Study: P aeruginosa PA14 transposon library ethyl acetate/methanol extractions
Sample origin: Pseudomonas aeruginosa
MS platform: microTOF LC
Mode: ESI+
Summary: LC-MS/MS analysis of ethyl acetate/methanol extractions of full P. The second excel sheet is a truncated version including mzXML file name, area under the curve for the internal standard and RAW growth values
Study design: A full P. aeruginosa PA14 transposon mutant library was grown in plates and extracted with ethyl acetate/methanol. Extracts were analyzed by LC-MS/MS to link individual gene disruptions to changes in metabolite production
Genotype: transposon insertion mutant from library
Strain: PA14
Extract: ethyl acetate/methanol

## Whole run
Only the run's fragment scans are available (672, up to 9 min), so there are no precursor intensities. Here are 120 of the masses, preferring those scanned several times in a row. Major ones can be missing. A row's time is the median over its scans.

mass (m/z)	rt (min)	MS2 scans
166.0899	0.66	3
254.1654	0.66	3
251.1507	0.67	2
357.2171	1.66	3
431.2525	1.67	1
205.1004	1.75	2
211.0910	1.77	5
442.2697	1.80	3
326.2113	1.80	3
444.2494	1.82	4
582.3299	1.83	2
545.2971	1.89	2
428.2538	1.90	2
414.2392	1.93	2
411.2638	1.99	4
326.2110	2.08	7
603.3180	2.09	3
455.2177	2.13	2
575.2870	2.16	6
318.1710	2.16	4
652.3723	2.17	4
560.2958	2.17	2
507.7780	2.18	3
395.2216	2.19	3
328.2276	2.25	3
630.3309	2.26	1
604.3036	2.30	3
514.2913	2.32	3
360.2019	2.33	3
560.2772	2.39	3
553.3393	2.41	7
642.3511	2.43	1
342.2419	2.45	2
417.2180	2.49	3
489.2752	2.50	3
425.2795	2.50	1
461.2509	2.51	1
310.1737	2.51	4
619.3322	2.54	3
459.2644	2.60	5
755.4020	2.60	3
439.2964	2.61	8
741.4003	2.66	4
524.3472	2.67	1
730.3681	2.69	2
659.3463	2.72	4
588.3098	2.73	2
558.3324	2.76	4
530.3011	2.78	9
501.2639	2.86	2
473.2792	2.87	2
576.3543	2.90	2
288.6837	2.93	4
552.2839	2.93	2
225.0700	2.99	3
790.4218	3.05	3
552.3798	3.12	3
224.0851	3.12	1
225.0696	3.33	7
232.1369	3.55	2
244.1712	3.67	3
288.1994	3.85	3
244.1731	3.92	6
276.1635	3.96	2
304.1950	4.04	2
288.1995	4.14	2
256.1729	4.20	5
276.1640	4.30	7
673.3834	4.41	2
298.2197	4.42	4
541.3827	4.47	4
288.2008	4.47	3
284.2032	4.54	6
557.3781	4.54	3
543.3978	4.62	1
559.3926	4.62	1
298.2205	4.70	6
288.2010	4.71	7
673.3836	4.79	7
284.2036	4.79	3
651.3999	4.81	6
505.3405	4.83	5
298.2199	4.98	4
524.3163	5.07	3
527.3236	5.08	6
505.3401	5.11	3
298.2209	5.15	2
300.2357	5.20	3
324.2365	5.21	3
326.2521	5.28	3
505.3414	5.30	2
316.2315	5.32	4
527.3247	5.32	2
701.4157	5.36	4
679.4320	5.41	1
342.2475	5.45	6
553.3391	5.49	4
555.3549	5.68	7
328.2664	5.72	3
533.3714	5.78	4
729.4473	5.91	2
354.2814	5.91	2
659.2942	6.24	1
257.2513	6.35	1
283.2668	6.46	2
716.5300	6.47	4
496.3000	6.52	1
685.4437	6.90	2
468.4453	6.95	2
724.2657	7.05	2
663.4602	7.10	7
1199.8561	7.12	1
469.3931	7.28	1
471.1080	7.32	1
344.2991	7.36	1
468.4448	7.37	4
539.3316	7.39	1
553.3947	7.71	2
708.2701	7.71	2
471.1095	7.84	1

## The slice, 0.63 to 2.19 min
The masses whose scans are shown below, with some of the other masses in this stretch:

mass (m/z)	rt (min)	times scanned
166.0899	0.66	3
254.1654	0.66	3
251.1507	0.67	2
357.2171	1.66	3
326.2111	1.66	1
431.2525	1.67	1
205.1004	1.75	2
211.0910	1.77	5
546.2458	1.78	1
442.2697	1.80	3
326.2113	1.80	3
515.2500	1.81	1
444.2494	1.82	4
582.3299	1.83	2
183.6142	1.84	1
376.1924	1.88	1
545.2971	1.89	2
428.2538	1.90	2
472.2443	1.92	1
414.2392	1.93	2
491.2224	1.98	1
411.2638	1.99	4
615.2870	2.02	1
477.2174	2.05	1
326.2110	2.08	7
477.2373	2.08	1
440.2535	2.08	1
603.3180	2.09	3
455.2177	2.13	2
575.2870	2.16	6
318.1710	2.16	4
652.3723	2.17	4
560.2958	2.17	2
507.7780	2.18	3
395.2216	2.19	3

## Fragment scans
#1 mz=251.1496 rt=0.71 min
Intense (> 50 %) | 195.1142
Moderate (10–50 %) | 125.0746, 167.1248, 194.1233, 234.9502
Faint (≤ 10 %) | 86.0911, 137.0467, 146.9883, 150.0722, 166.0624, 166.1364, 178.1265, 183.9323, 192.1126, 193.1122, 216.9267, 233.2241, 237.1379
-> Ion C12H19N4O2+, likely [M+H]+ of C12H18N4O2; structure open. This scan alone may not settle the call. Confidence 0.78.
Structure candidates for C12H18N4O2 [M+H]+, most likely first: Cyclo(histidyl-leucyl), CC(C)CC1NC(=O)C(Cc2cnc[nH]2)NC1=O, p=0.30; other, p=0.70
Assigned peaks: 137.0467 = C5H5N4O+ (loss of C7H14O); 166.0624 = C7H8N3O2+ (loss of C5H11N); 192.1126 = C10H14N3O+ (loss of C2H5NO); 195.1142 = C10H15N2O2+ (loss of C2H4N2)

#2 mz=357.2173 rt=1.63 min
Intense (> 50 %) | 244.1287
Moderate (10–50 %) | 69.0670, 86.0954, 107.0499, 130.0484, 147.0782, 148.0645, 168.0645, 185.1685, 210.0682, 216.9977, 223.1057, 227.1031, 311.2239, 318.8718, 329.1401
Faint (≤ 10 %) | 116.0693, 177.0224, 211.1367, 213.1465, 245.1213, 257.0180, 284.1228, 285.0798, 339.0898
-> Ion C16H29N4O5+, likely [M+H]+ of C16H28N4O5; structure open. This scan alone may not settle the call. Confidence 0.84.
Structure candidates for C16H28N4O5 [M+H]+, most likely first: Ile-Pro-Gln, CCC(C)C(N)C(=O)N1CCCC1C(=O)NC(CCC(N)=O)C(=O)O, p=0.10; Leu-Pro-Gln, CC(C)CC(N)C(=O)N1CCCC1C(=O)NC(CCC(N)=O)C(=O)O, p=0.07; other, p=0.83
Assigned peaks: 86.0954 = C5H12N+; 107.0499 = C7H7O+; 168.0645 = C8H10NO3+ (loss of C8H19N3O2); 227.1031 = C10H15N2O4+ (loss of C6H14N2O); 244.1287 = C10H18N3O4+ (loss of C6H11NO); 284.1228 = C12H18N3O5+ (loss of C4H11N)

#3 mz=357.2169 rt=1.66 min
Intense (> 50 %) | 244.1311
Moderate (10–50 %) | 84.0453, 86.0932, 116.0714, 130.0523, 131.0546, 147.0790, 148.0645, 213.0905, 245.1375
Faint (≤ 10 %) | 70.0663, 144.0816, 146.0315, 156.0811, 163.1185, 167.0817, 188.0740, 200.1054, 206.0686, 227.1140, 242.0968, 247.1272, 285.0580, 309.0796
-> Ion C16H29N4O5+, likely [M+H]+ of C16H28N4O5; structure open. This scan alone may not settle the call. Confidence 0.80.
Structure candidates for C16H28N4O5 [M+H]+, most likely first: Ile-Pro-Gln, CCC(C)C(N)C(=O)N1CCCC1C(=O)NC(CCC(N)=O)C(=O)O, p=0.09; Leu-Pro-Gln, CC(C)CC(N)C(=O)N1CCCC1C(=O)NC(CCC(N)=O)C(=O)O, p=0.06; other, p=0.85
Assigned peaks: 70.0663 = C4H8N+; 84.0453 = C4H6NO+; 116.0714 = C5H10NO2+; 144.0816 = C10H10N+; 156.0811 = C11H10N+; 163.1185 = C5H15N4O2+ (loss of C11H14O3); 167.0817 = C8H11N2O2+ (loss of C8H18N2O3); 200.1054 = C13H14NO+; 213.0905 = C14H13O2+; 227.1140 = C9H15N4O3+ (loss of C7H14O2); 247.1272 = C10H19N2O5+ (loss of C6H10N2)

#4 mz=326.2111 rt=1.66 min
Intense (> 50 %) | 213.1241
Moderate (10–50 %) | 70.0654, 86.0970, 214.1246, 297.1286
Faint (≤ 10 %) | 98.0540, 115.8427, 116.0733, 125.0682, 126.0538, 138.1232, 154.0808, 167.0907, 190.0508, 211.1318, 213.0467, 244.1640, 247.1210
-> Ion formula probably C16H28N3O4+. This scan alone may not settle the call. Confidence 0.58.
Structure candidates for C16H27N3O4 [M+H]+, most likely first: Ile-Pro-Pro, CCC(C)C(N)C(=O)N1CCCC1C(=O)N1CCCC1C(=O)O, p=0.18; Leu-Pro-Pro, CC(C)CC(N)C(=O)N1CCCC1C(=O)N1CCCC1C(=O)O, p=0.16; other, p=0.66
Assigned peaks: 70.0654 = C4H8N+; 86.0970 = C5H12N+; 126.0538 = C6H8NO2+; 154.0808 = C3H12N3O4+ (loss of C13H16); 211.1318 = C12H19O3+ (loss of C4H9N3O); 213.1241 = C10H17N2O3+ (loss of C6H11NO); 244.1640 = C11H22N3O3+ (loss of C5H6O)

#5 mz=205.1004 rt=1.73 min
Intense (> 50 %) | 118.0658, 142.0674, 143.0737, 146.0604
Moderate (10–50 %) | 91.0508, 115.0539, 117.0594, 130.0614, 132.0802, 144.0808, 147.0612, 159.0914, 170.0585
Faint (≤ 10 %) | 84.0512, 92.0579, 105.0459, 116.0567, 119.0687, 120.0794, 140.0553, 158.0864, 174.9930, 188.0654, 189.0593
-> [M+H]+ of C11H12N2O2, probably Tryptophan, NC(Cc1c[nH]c2ccccc12)C(=O)O. Confidence 0.71. Class: Indoles and derivatives.
Structure candidates for C11H12N2O2 [M+H]+, most likely first: Tryptophan, NC(Cc1c[nH]c2ccccc12)C(=O)O, p=0.71; other, p=0.29
Assigned peaks: 91.0508 = C2H7N2O2+ (loss of C9H6); 105.0459 = C6H5N2+ (loss of C5H8O2); 115.0539 = C9H7+ (loss of C2H6N2O2); 118.0658 = C8H8N+ (*c1c[nH]c2ccccc12); 120.0794 = C8H10N+ (loss of C3H3NO2); 132.0802 = C9H10N+ (*Cc1c[nH]c2ccccc12); 144.0808 = C10H10N+ (loss of CH3NO2); 146.0604 = C9H8NO+ (loss of C2H5NO); 159.0914 = C10H11N2+ tryptophan immonium; 170.0585 = C11H8NO+ (loss of H2O + NH3)

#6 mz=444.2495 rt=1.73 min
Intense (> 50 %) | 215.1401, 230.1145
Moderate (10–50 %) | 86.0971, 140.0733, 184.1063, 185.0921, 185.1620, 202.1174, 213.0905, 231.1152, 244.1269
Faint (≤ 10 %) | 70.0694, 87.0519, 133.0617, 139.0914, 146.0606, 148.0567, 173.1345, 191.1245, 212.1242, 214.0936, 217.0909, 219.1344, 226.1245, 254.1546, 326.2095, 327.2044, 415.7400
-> Ion C19H34N5O7+, likely [M+H]+ of C19H33N5O7; structure open. Confidence 0.85.
Structure candidates for C19H33N5O7 [M+H]+, most likely first: CC(C)C(NC(=O)C1CCCN1C(=O)C(NC(=O)C(N)CCC(N)=O)C(C)O)C(=O)O (in silico), p=0.14; CC(C)C(NC(=O)C1CCCN1C(=O)C(CCC(N)=O)NC(=O)C(N)C(C)O)C(=O)O (in silico), p=0.03; other, p=0.83
Assigned peaks: 86.0971 = C5H12N+; 133.0617 = C4H9N2O3+; 146.0606 = C9H8NO+; 173.1345 = C13H17+; 184.1063 = C8H14N3O2+; 185.0921 = C8H13N2O3+; 202.1174 = C8H16N3O3+; 212.1242 = C6H18N3O5+; 213.0905 = C14H13O2+; 215.1401 = C10H19N2O3+; 217.0909 = C7H13N4O4+; 219.1344 = C9H19N2O4+; 226.1245 = C15H16NO+; 230.1145 = C9H16N3O4+; 254.1546 = C17H20NO+; 326.2095 = C16H28N3O4+ (loss of C3H6N2O3); 327.2044 = C15H27N4O4+ (loss of C4H7NO3)

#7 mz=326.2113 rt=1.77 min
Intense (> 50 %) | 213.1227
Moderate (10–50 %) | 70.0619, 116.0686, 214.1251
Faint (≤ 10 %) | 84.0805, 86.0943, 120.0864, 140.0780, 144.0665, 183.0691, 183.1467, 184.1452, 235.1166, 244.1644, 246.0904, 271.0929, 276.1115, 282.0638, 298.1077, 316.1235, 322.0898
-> Ion C16H28N3O4+, likely [M+H]+ of C16H27N3O4; structure open. This scan alone may not settle the call. Confidence 0.76.
Structure candidates for C16H27N3O4 [M+H]+, most likely first: Ile-Pro-Pro, CCC(C)C(N)C(=O)N1CCCC1C(=O)N1CCCC1C(=O)O, p=0.24; Leu-Pro-Pro, CC(C)CC(N)C(=O)N1CCCC1C(=O)N1CCCC1C(=O)O, p=0.21; other, p=0.55
Assigned peaks: 84.0805 = C5H10N+; 144.0665 = C6H10NO3+ (loss of C10H18N2O); 184.1452 = C9H18N3O+ (loss of C7H10O3); 213.1227 = C10H17N2O3+ (loss of C6H11NO); 244.1644 = C11H22N3O3+ (loss of C5H6O)

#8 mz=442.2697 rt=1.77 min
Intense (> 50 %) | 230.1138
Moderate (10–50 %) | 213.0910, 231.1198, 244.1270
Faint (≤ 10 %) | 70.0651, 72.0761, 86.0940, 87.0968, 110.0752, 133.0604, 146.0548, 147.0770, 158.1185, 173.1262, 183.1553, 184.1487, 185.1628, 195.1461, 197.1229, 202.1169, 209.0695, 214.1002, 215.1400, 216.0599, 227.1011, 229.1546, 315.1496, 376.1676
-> Ion C20H36N5O6+, likely [M+H]+ of C20H35N5O6; structure open. Confidence 0.82.
Structure candidates for C20H35N5O6 [M+H]+, most likely first: CCC(C)C(N)C(=O)NC(C(=O)N1CCCC1C(=O)NC(CC(N)=O)C(=O)O)C(C)C (in silico), p=0.06; CC(C)CC(N)C(=O)NC(C(=O)N1CCCC1C(=O)NC(CC(N)=O)C(=O)O)C(C)C (in silico), p=0.04; other, p=0.90
Assigned peaks: 70.0651 = C4H8N+; 133.0604 = C4H9N2O3+; 147.0770 = C5H11N2O3+; 213.0910 = C14H13O2+; 215.1400 = C10H19N2O3+; 230.1138 = C9H16N3O4+

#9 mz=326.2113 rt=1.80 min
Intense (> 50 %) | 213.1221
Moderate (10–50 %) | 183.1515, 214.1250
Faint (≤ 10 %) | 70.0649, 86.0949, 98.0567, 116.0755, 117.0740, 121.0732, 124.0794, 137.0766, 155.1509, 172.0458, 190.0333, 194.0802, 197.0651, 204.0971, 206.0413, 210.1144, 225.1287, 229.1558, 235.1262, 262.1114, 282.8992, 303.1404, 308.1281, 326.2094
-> Ion C16H28N3O4+, likely [M+H]+ of C16H27N3O4; structure open. This scan alone may not settle the call. Confidence 0.72.
Structure candidates for C16H27N3O4 [M+H]+, most likely first: Ile-Pro-Pro, CCC(C)C(N)C(=O)N1CCCC1C(=O)N1CCCC1C(=O)O, p=0.24; Leu-Pro-Pro, CC(C)CC(N)C(=O)N1CCCC1C(=O)N1CCCC1C(=O)O, p=0.21; other, p=0.55
Assigned peaks: 70.0649 = C4H8N+; 86.0949 = C5H12N+; 194.0802 = C10H12NO3+ (loss of C6H16N2O); 213.1221 = C10H17N2O3+ (loss of C6H11NO); 229.1558 = C11H21N2O3+ (loss of C5H7NO); 326.2094 = precursor

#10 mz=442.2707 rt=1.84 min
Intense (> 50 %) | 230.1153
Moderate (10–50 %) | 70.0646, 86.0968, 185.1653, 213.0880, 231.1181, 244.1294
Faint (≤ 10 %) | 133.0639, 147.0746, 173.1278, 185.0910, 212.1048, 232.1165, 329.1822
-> Ion C20H36N5O6+, likely [M+H]+ of C20H35N5O6; structure open. Confidence 0.86.
Structure candidates for C20H35N5O6 [M+H]+, most likely first: CCC(C)C(N)C(=O)NC(C(=O)N1CCCC1C(=O)NC(CC(N)=O)C(=O)O)C(C)C (in silico), p=0.06; CC(C)CC(N)C(=O)NC(C(=O)N1CCCC1C(=O)NC(CC(N)=O)C(=O)O)C(C)C (in silico), p=0.04; other, p=0.90
Assigned peaks: 70.0646 = C4H8N+; 86.0968 = C5H12N+; 185.1653 = C10H21N2O+; 213.0880 = C9H13N2O4+; 244.1294 = C10H18N3O4+ (loss of C10H18N2O2)

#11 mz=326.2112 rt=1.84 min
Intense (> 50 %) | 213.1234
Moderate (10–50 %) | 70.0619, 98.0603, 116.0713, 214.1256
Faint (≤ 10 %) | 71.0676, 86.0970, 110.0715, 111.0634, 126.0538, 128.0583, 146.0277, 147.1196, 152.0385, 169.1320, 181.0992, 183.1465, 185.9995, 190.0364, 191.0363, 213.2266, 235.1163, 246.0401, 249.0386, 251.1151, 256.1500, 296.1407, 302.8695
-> Ion formula probably C16H28N3O4+. This scan alone may not settle the call. Confidence 0.75.
Structure candidates for C16H27N3O4 [M+H]+, most likely first: Ile-Pro-Pro, CCC(C)C(N)C(=O)N1CCCC1C(=O)N1CCCC1C(=O)O, p=0.22; Leu-Pro-Pro, CC(C)CC(N)C(=O)N1CCCC1C(=O)N1CCCC1C(=O)O, p=0.21; other, p=0.57
Assigned peaks: 86.0970 = C5H12N+; 98.0603 = C5H8NO+; 110.0715 = C5H8N3+; 116.0713 = C5H10NO2+; 126.0538 = C6H8NO2+; 213.1234 = C10H17N2O3+ (loss of C6H11NO)

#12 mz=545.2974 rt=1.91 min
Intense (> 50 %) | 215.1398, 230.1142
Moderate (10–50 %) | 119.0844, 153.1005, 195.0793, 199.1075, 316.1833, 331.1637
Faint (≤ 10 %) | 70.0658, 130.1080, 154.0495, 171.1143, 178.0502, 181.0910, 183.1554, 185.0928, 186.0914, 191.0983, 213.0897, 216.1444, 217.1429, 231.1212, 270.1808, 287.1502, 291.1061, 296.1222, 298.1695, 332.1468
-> Ion C23H41N6O9+, likely [M+H]+ of C23H40N6O9; structure open. Confidence 0.93. Class: Carboxylic acids and derivatives. This scan alone may not settle the call.
Structure candidates for C23H40N6O9 [M+H]+, most likely first: CC(C)C(NC(=O)C1CCCN1C(=O)C(NC(=O)C(CCC(N)=O)NC(=O)C(N)C(C)O)C(C)O)C(=O)O (in silico), p=0.19; other, p=0.81
Assigned peaks: 70.0658 = C4H8N+; 119.0844 = C9H11+; 154.0495 = C7H8NO3+; 171.1143 = C8H15N2O2+; 178.0502 = C9H8NO3+; 181.0910 = C4H13N4O4+; 185.0928 = C8H13N2O3+; 186.0914 = C12H12NO+; 195.0793 = C14H11O+; 199.1075 = C9H15N2O3+; 215.1398 = C10H19N2O3+; 230.1142 = C9H16N3O4+; 270.1808 = C13H24N3O3+; 331.1637 = C13H23N4O6+; 332.1468 = C13H22N3O7+

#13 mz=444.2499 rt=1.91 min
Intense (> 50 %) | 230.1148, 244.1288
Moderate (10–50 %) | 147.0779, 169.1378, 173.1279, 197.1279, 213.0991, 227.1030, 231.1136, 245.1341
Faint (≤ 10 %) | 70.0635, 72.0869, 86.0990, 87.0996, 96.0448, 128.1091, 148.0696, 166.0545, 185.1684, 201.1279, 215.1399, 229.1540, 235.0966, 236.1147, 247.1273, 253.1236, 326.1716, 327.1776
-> Ion C19H34N5O7+, likely [M+H]+ of C19H33N5O7; structure open. Confidence 0.90.
Structure candidates for C19H33N5O7 [M+H]+, most likely first: CCC(C)C(NC(=O)C(N)CO)C(=O)N1CCCC1C(=O)NC(CCC(N)=O)C(=O)O (in silico), p=0.09; CC(C)CC(NC(=O)C(N)CO)C(=O)N1CCCC1C(=O)NC(CCC(N)=O)C(=O)O (in silico), p=0.06; other, p=0.85
Assigned peaks: 70.0635 = C4H8N+; 96.0448 = C5H6NO+; 147.0779 = C5H11N2O3+; 173.1279 = C8H17N2O2+; 197.1279 = C10H17N2O2+; 201.1279 = C14H17O+; 215.1399 = C10H19N2O3+; 227.1030 = C10H15N2O4+; 229.1540 = C11H21N2O3+; 231.1136 = C13H15N2O2+; 244.1288 = C10H18N3O4+; 247.1273 = C10H19N2O5+ (loss of C9H15N3O2); 326.1716 = C15H24N3O5+ (loss of C4H10N2O2)

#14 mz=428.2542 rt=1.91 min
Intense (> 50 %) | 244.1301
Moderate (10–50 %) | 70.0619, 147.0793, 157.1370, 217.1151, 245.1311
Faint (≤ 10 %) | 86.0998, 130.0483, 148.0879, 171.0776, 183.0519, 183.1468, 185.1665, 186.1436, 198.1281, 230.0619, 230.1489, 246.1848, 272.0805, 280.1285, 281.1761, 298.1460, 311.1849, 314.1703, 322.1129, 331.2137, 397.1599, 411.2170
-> Ion C19H34N5O6+, likely [M+H]+ of C19H33N5O6; structure open. This scan alone may not settle the call. Confidence 0.88.
Structure candidates for C19H33N5O6 [M+H]+, most likely first: CCC(C)C(NC(=O)C(C)N)C(=O)N1CCCC1C(=O)NC(CCC(N)=O)C(=O)O (in silico), p=0.11; CC(C)CC(NC(=O)C(C)N)C(=O)N1CCCC1C(=O)NC(CCC(N)=O)C(=O)O (in silico), p=0.07; other, p=0.82
Assigned peaks: 147.0793 = C10H11O+; 148.0879 = C8H10N3+; 171.0776 = C7H11N2O3+; 183.0519 = C6H7N4O3+; 185.1665 = C10H21N2O+; 198.1281 = C14H16N+; 230.1489 = C10H20N3O3+ (loss of C9H14N2O3); 244.1301 = C10H18N3O4+ (loss of C9H16N2O2); 246.1848 = C16H24NO+ (loss of C3H10N4O5); 280.1285 = C13H18N3O4+ (loss of C6H16N2O2); 314.1703 = C14H24N3O5+ (loss of C5H10N2O)

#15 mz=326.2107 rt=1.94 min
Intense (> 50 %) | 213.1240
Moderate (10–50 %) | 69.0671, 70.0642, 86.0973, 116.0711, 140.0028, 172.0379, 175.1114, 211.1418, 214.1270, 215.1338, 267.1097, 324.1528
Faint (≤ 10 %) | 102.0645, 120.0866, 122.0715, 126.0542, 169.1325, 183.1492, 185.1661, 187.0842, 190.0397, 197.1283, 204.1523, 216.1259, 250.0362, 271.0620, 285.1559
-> Ion formula probably C16H28N3O4+. Confidence 0.58.
Structure candidates for C16H27N3O4 [M+H]+, most likely first: Ile-Pro-Pro, CCC(C)C(N)C(=O)N1CCCC1C(=O)N1CCCC1C(=O)O, p=0.34; Leu-Pro-Pro, CC(C)CC(N)C(=O)N1CCCC1C(=O)N1CCCC1C(=O)O, p=0.17; other, p=0.49
Assigned peaks: 70.0642 = C4H8N+; 86.0973 = C5H12N+; 102.0645 = C3H8N3O+; 116.0711 = C5H10NO2+; 122.0715 = C6H8N3+; 126.0542 = C6H8NO2+; 169.1325 = C9H17N2O+ (loss of C7H11NO3); 172.0379 = C10H6NO2+; 175.1114 = C12H15O+ (loss of C4H13N3O3); 183.1492 = C10H19N2O+ (loss of C6H9NO3); 185.1661 = C10H21N2O+ (loss of C6H7NO3); 197.1283 = C10H17N2O2+ (loss of C6H11NO2); 211.1418 = C11H19N2O2+ (loss of C5H9NO2); 213.1240 = C10H17N2O3+ (loss of C6H11NO)

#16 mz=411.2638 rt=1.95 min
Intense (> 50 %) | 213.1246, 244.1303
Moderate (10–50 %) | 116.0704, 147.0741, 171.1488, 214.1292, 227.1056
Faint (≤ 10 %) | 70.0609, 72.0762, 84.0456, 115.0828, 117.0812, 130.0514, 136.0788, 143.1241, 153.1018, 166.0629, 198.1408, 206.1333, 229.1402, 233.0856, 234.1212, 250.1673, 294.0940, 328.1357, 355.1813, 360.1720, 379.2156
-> [M+H]+ of C20H34N4O5; a weak lead is CC(C)C(N)C(=O)NC(C(=O)N1CCCC1C(=O)N1CCCC1C(=O)O)C(C)C or something close to it. This scan alone may not settle the call. Confidence 0.52.
Assigned peaks: 116.0704 = C5H10NO2+; 130.0514 = C5H8NO3+; 171.1488 = C9H19N2O+; 213.1246 = C10H17N2O3+ (loss of C10H18N2O2); 244.1303 = C10H18N3O4+ (loss of C10H17NO)

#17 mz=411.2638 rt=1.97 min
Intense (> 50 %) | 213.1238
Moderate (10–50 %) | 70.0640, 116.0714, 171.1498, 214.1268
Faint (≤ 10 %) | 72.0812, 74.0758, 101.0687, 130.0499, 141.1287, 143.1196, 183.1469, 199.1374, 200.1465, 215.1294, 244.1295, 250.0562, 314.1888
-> [M+H]+ of C20H34N4O5; a weak lead is CC(C)C(N)C(=O)NC(C(=O)N1CCCC1C(=O)N1CCCC1C(=O)O)C(C)C or something close to it. Confidence 0.67. Class: Polypeptides.
Assigned peaks: 70.0640 = C4H8N+; 116.0714 = C5H10NO2+; 130.0499 = C5H8NO3+; 171.1498 = C9H19N2O+; 213.1238 = C10H17N2O3+ (loss of C10H18N2O2); 244.1295 = C10H18N3O4+ (loss of C10H17NO)

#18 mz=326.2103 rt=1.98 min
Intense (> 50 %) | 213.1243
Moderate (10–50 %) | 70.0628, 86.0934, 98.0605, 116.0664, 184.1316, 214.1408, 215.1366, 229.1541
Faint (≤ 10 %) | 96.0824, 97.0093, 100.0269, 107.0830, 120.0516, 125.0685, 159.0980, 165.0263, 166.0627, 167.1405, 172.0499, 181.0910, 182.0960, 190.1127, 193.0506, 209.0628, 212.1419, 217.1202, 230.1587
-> Ion formula probably C16H28N3O4+. Confidence 0.56.
Structure candidates for C16H27N3O4 [M+H]+, most likely first: Ile-Pro-Pro, CCC(C)C(N)C(=O)N1CCCC1C(=O)N1CCCC1C(=O)O, p=0.39; Leu-Pro-Pro, CC(C)CC(N)C(=O)N1CCCC1C(=O)N1CCCC1C(=O)O, p=0.10; other, p=0.51
Assigned peaks: 96.0824 = C6H10N+; 98.0605 = C5H8NO+; 107.0830 = C3H11N2O2+; 172.0499 = C9H6N3O+; 182.0960 = C13H12N+; 184.1316 = C10H18NO2+ (loss of C6H10N2O2); 212.1419 = C15H18N+; 213.1243 = C10H17N2O3+ (loss of C6H11NO); 215.1366 = C10H19N2O3+ (loss of C6H9NO); 229.1541 = C11H21N2O3+ (loss of C5H7NO)

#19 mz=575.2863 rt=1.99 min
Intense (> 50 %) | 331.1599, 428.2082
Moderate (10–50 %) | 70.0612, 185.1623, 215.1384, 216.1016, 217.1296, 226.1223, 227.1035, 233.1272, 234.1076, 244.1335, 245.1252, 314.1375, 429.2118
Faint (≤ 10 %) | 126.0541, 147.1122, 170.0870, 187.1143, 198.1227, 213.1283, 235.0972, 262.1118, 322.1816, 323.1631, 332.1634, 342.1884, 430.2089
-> [M+H]+ of C27H38N6O8; a weak lead is NC(=O)CCC(NC(=O)C1CCCN1C(=O)C1CCCN1C(=O)C(N)Cc1ccccc1)C(=O)NC(CO)C(=O)O or something close to it. Confidence 0.68. Class: Polypeptides. This scan alone may not settle the call.
Assigned peaks: 126.0541 = C6H8NO2+; 147.1122 = C6H15N2O2+; 198.1227 = C9H16N3O2+; 215.1384 = C10H19N2O3+; 216.1016 = C13H14NO2+; 217.1296 = C8H17N4O3+; 226.1223 = C15H16NO+; 233.1272 = C13H17N2O2+; 234.1076 = C8H16N3O5+; 244.1335 = C15H18NO2+; 245.1252 = C9H17N4O4+; 262.1118 = C8H16N5O5+; 322.1816 = C21H24NO2+

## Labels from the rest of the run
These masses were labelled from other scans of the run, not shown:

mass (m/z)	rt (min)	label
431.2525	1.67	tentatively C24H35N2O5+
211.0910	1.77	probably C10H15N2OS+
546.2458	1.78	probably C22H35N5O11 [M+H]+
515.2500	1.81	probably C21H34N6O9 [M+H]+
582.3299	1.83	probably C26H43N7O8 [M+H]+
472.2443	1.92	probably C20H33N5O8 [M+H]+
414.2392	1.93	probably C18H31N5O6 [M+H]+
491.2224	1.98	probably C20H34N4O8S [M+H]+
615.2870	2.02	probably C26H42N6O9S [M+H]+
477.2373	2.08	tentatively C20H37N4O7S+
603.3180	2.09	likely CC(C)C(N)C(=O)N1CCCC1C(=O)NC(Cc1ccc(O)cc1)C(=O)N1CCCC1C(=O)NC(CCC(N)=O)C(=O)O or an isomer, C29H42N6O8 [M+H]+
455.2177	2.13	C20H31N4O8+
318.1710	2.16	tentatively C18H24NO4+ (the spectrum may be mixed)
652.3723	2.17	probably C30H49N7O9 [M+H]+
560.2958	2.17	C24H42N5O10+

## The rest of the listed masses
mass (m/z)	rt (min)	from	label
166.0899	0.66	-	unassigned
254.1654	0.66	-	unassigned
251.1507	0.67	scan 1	probably C12H18N4O2 [M+H]+
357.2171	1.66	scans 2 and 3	probably C16H28N4O5 [M+H]+
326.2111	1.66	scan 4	tentatively C16H28N3O4+
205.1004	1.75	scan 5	likely Tryptophan, C11H12N2O2 [M+H]+
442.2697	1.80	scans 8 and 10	probably C20H35N5O6 [M+H]+
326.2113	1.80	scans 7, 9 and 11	probably C16H27N3O4 [M+H]+
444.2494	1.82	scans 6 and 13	probably C19H33N5O7 [M+H]+
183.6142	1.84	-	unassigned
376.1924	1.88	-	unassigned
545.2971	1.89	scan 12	probably C23H40N6O9 [M+H]+
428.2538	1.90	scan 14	probably C19H33N5O6 [M+H]+
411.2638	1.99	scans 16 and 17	tentatively CC(C)C(N)C(=O)NC(C(=O)N1CCCC1C(=O)N1CCCC1C(=O)O)C(C)C or an isomer, C20H34N4O5 [M+H]+
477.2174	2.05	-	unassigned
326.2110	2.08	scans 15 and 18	tentatively C16H28N3O4+
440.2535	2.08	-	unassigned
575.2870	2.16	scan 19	tentatively NC(=O)CCC(NC(=O)C1CCCN1C(=O)C1CCCN1C(=O)C(N)Cc1ccccc1)C(=O)NC(CO)C(=O)O or an isomer, C27H38N6O8 [M+H]+
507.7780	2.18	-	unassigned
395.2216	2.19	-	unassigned